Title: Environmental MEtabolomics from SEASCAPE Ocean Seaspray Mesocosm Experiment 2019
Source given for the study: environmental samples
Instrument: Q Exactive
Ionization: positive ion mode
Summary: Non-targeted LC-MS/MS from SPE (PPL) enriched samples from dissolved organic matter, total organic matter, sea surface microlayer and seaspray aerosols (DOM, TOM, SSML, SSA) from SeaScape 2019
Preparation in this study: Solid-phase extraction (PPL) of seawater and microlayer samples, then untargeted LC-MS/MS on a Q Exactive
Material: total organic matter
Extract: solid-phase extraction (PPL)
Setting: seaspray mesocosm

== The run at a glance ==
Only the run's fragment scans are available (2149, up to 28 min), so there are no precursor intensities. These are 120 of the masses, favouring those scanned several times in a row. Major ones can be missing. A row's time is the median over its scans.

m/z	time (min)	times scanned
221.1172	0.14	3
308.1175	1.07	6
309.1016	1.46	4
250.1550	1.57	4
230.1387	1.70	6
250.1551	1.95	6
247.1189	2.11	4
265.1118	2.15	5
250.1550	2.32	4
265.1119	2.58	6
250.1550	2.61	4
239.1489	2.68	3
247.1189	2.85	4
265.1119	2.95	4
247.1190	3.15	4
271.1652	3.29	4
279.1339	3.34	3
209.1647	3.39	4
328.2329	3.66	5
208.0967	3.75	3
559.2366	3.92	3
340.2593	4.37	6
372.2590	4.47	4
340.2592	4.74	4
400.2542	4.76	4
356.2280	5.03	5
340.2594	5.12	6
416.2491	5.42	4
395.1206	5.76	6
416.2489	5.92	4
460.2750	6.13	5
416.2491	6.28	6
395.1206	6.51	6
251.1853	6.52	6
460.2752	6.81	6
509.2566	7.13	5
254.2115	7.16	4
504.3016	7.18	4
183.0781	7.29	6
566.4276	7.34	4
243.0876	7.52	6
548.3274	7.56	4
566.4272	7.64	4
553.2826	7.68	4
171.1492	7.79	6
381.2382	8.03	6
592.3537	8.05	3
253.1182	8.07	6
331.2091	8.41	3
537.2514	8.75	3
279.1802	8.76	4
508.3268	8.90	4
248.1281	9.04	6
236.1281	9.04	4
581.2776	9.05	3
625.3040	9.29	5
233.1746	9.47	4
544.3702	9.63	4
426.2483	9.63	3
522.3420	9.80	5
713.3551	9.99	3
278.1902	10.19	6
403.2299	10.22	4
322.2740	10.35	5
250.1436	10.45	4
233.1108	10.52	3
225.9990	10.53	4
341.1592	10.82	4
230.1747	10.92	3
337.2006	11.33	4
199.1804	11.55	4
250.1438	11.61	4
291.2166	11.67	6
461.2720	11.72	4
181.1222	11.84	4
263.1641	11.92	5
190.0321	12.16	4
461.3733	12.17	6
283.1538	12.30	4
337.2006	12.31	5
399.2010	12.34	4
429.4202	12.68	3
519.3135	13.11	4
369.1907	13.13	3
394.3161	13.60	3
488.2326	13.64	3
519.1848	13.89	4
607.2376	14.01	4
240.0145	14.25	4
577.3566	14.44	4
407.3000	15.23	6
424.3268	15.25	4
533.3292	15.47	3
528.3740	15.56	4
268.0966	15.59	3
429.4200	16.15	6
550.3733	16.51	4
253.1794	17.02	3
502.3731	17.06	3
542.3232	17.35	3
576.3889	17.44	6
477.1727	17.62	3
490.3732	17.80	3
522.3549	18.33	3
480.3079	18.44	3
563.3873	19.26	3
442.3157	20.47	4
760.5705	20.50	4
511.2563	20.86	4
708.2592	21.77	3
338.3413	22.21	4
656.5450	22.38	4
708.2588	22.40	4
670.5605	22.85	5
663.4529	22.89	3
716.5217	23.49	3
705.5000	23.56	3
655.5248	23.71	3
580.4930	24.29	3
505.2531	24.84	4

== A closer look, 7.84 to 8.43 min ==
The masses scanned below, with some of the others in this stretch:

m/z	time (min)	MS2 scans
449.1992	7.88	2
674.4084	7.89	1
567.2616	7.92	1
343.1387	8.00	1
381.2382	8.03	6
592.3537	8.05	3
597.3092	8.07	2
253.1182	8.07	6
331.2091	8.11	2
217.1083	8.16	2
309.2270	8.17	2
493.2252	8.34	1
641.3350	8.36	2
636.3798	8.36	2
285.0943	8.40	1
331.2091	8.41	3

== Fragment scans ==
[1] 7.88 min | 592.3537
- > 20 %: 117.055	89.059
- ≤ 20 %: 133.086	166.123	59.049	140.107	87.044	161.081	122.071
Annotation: [M+NH4]+ of C25H50O14, probably COC(=O)COCCOCCOCCOCCOCCOCCOCCOCCOCCOCCOCCO. (p = 0.71). Class: Carboxylic acids and derivatives.
Candidates for C25H50O14 [M+NH4]+, with the chance of each:
- COC(=O)COCCOCCOCCOCCOCCOCCOCCOCCOCCOCCOCCO, p=0.71
- O=C(O)CCOCCOCCOCCOCCOCCOCCOCCOCCOCCOCCOCCO, p=0.03
- other, p=0.26
Peaks:
- 59.049 = C3H7O+
- 87.044 = C4H7O2+
- 89.059 = C4H9O2+ (piece *CCOCCO)
- 117.055 = C5H9O3+
- 133.086 = C6H13O3+ (piece *CCOCCOCCO)
- 161.081 = C7H13O4+
- 166.123 = C10H16NO+

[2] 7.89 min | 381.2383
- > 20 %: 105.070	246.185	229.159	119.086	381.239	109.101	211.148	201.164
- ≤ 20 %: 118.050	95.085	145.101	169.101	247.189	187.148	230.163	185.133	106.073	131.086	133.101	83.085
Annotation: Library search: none. Formula candidates: C20H33N2O5+ 0.60. If right, neutral C20H32N2O5, [M+H]+. Assuming C20H33N2O5+: peaks explained: 246.185 C16H24NO+, 229.159 C16H21O+, 201.164 C15H21+, 187.148 C14H19+, 185.133 C14H17+, 169.101 C13H13+, 145.101 C11H13+, 133.101 C10H13+, 131.086 C10H11+, 119.086 C9H11+, 118.050 C4H8NO3+, 109.101 C8H13+, 105.070 C8H9+, 95.085 C7H11+, 83.085 C6H11+.

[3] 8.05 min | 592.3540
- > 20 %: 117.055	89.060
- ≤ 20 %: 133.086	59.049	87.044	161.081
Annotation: [M+NH4]+ of C25H50O14, probably COC(=O)COCCOCCOCCOCCOCCOCCOCCOCCOCCOCCOCCO. (p = 0.73). Class: Carboxylic acids and derivatives.
Candidates for C25H50O14 [M+NH4]+, with the chance of each:
- COC(=O)COCCOCCOCCOCCOCCOCCOCCOCCOCCOCCOCCO, p=0.73
- other, p=0.27
Peaks:
- 59.049 = C3H7O+
- 87.044 = C4H7O2+
- 89.060 = C4H9O2+ (piece *CCOCCO)
- 117.055 = C5H9O3+
- 133.086 = C6H13O3+ (piece *CCOCCOCCO)
- 161.081 = C7H13O4+

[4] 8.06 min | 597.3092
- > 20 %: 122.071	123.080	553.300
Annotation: Comes out with scan 1, and the two masses fit one molecule, C25H50O14, as [M+NH4]+ there and [M+Na]+ here. That would make the ion C25H50NaO14+.

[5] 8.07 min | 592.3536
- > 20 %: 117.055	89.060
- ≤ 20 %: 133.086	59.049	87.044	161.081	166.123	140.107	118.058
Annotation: [M+NH4]+ of C25H50O14, probably COC(=O)COCCOCCOCCOCCOCCOCCOCCOCCOCCOCCOCCO. (p = 0.73). Class: Carboxylic acids and derivatives.
Candidates for C25H50O14 [M+NH4]+, with the chance of each:
- COC(=O)COCCOCCOCCOCCOCCOCCOCCOCCOCCOCCOCCO, p=0.73
- other, p=0.27
Peaks:
- 59.049 = C3H7O+
- 87.044 = C4H7O2+
- 89.060 = C4H9O2+ (piece *CCOCCO)
- 117.055 = C5H9O3+
- 133.086 = C6H13O3+ (piece *CCOCCOCCO)
- 161.081 = C7H13O4+
- 166.123 = C10H16NO+

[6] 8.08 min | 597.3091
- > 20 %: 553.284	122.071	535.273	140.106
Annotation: This mass peaks at the same time as that of scan 1, and together they fit one molecule, C25H50O14, as [M+NH4]+ there and [M+Na]+ here. That would make the ion C25H50NaO14+.

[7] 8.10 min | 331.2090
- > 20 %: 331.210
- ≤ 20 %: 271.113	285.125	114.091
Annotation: Ion formula C15H32NaO6+; adduct and structure open. This ion alone may not settle the call.

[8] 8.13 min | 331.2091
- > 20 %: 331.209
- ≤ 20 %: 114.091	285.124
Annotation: Ion formula C15H32NaO6+; adduct and structure open. This ion alone may not settle the call.

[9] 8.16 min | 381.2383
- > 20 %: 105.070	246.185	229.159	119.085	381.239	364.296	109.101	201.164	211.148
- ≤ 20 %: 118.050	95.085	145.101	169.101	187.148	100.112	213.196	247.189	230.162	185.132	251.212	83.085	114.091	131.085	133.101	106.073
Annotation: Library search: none. Formula candidates: C20H33N2O5+ 0.50. Fragments with one fitting formula: 169.101 C13H13+, 145.101 C11H13+, 119.085 C9H11+, 118.050 C4H8NO3+, 114.091 C6H12NO+, 109.101 C8H13+, 105.070 C8H9+, 100.112 C6H14N+, 95.085 C7H11+, 83.085 C6H11+.

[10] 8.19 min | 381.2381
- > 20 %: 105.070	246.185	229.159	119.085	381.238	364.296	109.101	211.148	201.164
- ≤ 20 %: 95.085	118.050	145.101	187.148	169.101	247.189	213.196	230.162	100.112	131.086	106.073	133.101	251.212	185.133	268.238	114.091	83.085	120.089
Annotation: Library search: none. Formula candidates: C20H33N2O5+ 0.47. Fragments with one fitting formula: 169.101 C13H13+, 145.101 C11H13+, 131.086 C10H11+, 119.085 C9H11+, 118.050 C4H8NO3+, 109.101 C8H13+, 105.070 C8H9+, 100.112 C6H14N+, 95.085 C7H11+.

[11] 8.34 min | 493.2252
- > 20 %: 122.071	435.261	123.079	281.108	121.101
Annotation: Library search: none. Formula: undetermined. Fragments with one fitting formula: 122.071 C6H8N3+, 121.101 C9H13+.

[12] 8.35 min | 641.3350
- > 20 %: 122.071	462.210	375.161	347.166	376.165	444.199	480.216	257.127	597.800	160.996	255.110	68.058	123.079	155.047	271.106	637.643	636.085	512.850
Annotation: Ion formula C27H54NaO15+; adduct and structure open. This ion alone may not settle the call.

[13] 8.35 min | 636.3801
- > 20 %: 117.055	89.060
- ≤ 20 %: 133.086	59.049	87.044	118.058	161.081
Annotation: [M+NH4]+ of C27H54O15, probably COC(=O)COCCOCCOCCOCCOCCOCCOCCOCCOCCOCCOCCOCCO. (p = 0.74). Class: Carboxylic acids and derivatives.
Candidates for C27H54O15 [M+NH4]+, with the chance of each:
- COC(=O)COCCOCCOCCOCCOCCOCCOCCOCCOCCOCCOCCOCCO, p=0.74
- O=C(O)CCOCCOCCOCCOCCOCCOCCOCCOCCOCCOCCOCCOCCO, p=0.06
- other, p=0.20
Peaks:
- 59.049 = C3H7O+
- 87.044 = C4H7O2+
- 89.060 = C4H9O2+ (piece *CCOCCO)
- 117.055 = C5H9O3+
- 133.086 = C6H13O3+ (piece *CCOCCOCCO)
- 161.081 = C7H13O4+

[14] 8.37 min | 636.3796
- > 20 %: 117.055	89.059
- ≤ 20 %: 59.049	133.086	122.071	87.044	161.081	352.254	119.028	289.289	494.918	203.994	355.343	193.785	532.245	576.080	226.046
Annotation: [M+NH4]+ of C27H54O15, probably COC(=O)COCCOCCOCCOCCOCCOCCOCCOCCOCCOCCOCCOCCO. (p = 0.72). Class: Carboxylic acids and derivatives.
Candidates for C27H54O15 [M+NH4]+, with the chance of each:
- COC(=O)COCCOCCOCCOCCOCCOCCOCCOCCOCCOCCOCCOCCO, p=0.72
- O=C(O)CCOCCOCCOCCOCCOCCOCCOCCOCCOCCOCCOCCOCCO, p=0.06
- other, p=0.22
Peaks:
- 59.049 = C3H7O+
- 87.044 = C4H7O2+
- 89.059 = C4H9O2+ (piece *CCOCCO)
- 117.055 = C5H9O3+
- 133.086 = C6H13O3+ (piece *CCOCCOCCO)
- 161.081 = C7H13O4+
- 289.289 = C21H37+

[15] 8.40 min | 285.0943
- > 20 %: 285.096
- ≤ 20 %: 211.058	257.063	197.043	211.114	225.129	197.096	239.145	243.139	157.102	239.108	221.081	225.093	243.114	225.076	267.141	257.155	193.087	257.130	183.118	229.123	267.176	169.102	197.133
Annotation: Likely calcium adduct ion: CaC11H21N2O2S+. (p = 0.57)

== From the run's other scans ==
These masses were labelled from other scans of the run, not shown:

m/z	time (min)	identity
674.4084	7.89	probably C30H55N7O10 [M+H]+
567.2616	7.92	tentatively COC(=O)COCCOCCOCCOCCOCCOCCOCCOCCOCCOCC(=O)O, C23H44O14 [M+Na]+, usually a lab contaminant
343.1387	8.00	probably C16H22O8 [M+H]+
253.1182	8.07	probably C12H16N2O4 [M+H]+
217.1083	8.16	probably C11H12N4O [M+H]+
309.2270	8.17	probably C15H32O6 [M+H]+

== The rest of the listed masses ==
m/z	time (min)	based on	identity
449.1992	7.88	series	probably a PEG-type polymer or detergent, one of a series with steps of C2H4O
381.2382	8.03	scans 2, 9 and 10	not assigned
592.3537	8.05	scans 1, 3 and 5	likely COC(=O)COCCOCCOCCOCCOCCOCCOCCOCCOCCOCCOCCO, C25H50O14 [M+NH4]+, usually a lab contaminant
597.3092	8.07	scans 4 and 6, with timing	probably [M+Na]+ of the molecule that gives 592.3537 (likely COC(=O)COCCOCCOCCOCCOCCOCCOCCOCCOCCOCCOCCO), usually a lab contaminant
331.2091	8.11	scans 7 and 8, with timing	probably [M+Na]+ of the molecule that gives 309.2270 (C15H32O6)
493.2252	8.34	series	probably a PEG-type polymer or detergent, one of a series with steps of C2H4O
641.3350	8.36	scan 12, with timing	probably [M+Na]+ of the molecule that gives 636.3798 (C27H54O15), usually a lab contaminant
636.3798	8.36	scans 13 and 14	likely COC(=O)COCCOCCOCCOCCOCCOCCOCCOCCOCCOCCOCCOCCO, C27H54O15 [M+NH4]+, usually a lab contaminant
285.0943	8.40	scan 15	probably a calcium adduct ion
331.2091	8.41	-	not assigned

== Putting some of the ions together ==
- At 8.05 min, 2 masses probably come from one molecule, likely COC(=O)COCCOCCOCCOCCOCCOCCOCCOCCOCCOCCOCCO (C25H50O14), usually a lab contaminant: 592.3537 [M+NH4]+ and 597.3092 [M+Na]+.
- At 8.17 min, 2 masses probably come from one molecule, C15H32O6: 309.2270 [M+H]+ and 331.2091 [M+Na]+.
- At 8.36 min, 2 masses probably come from one molecule, likely COC(=O)COCCOCCOCCOCCOCCOCCOCCOCCOCCOCCOCCOCCO (C27H54O15), usually a lab contaminant: 636.3798 [M+NH4]+ and 641.3350 [M+Na]+.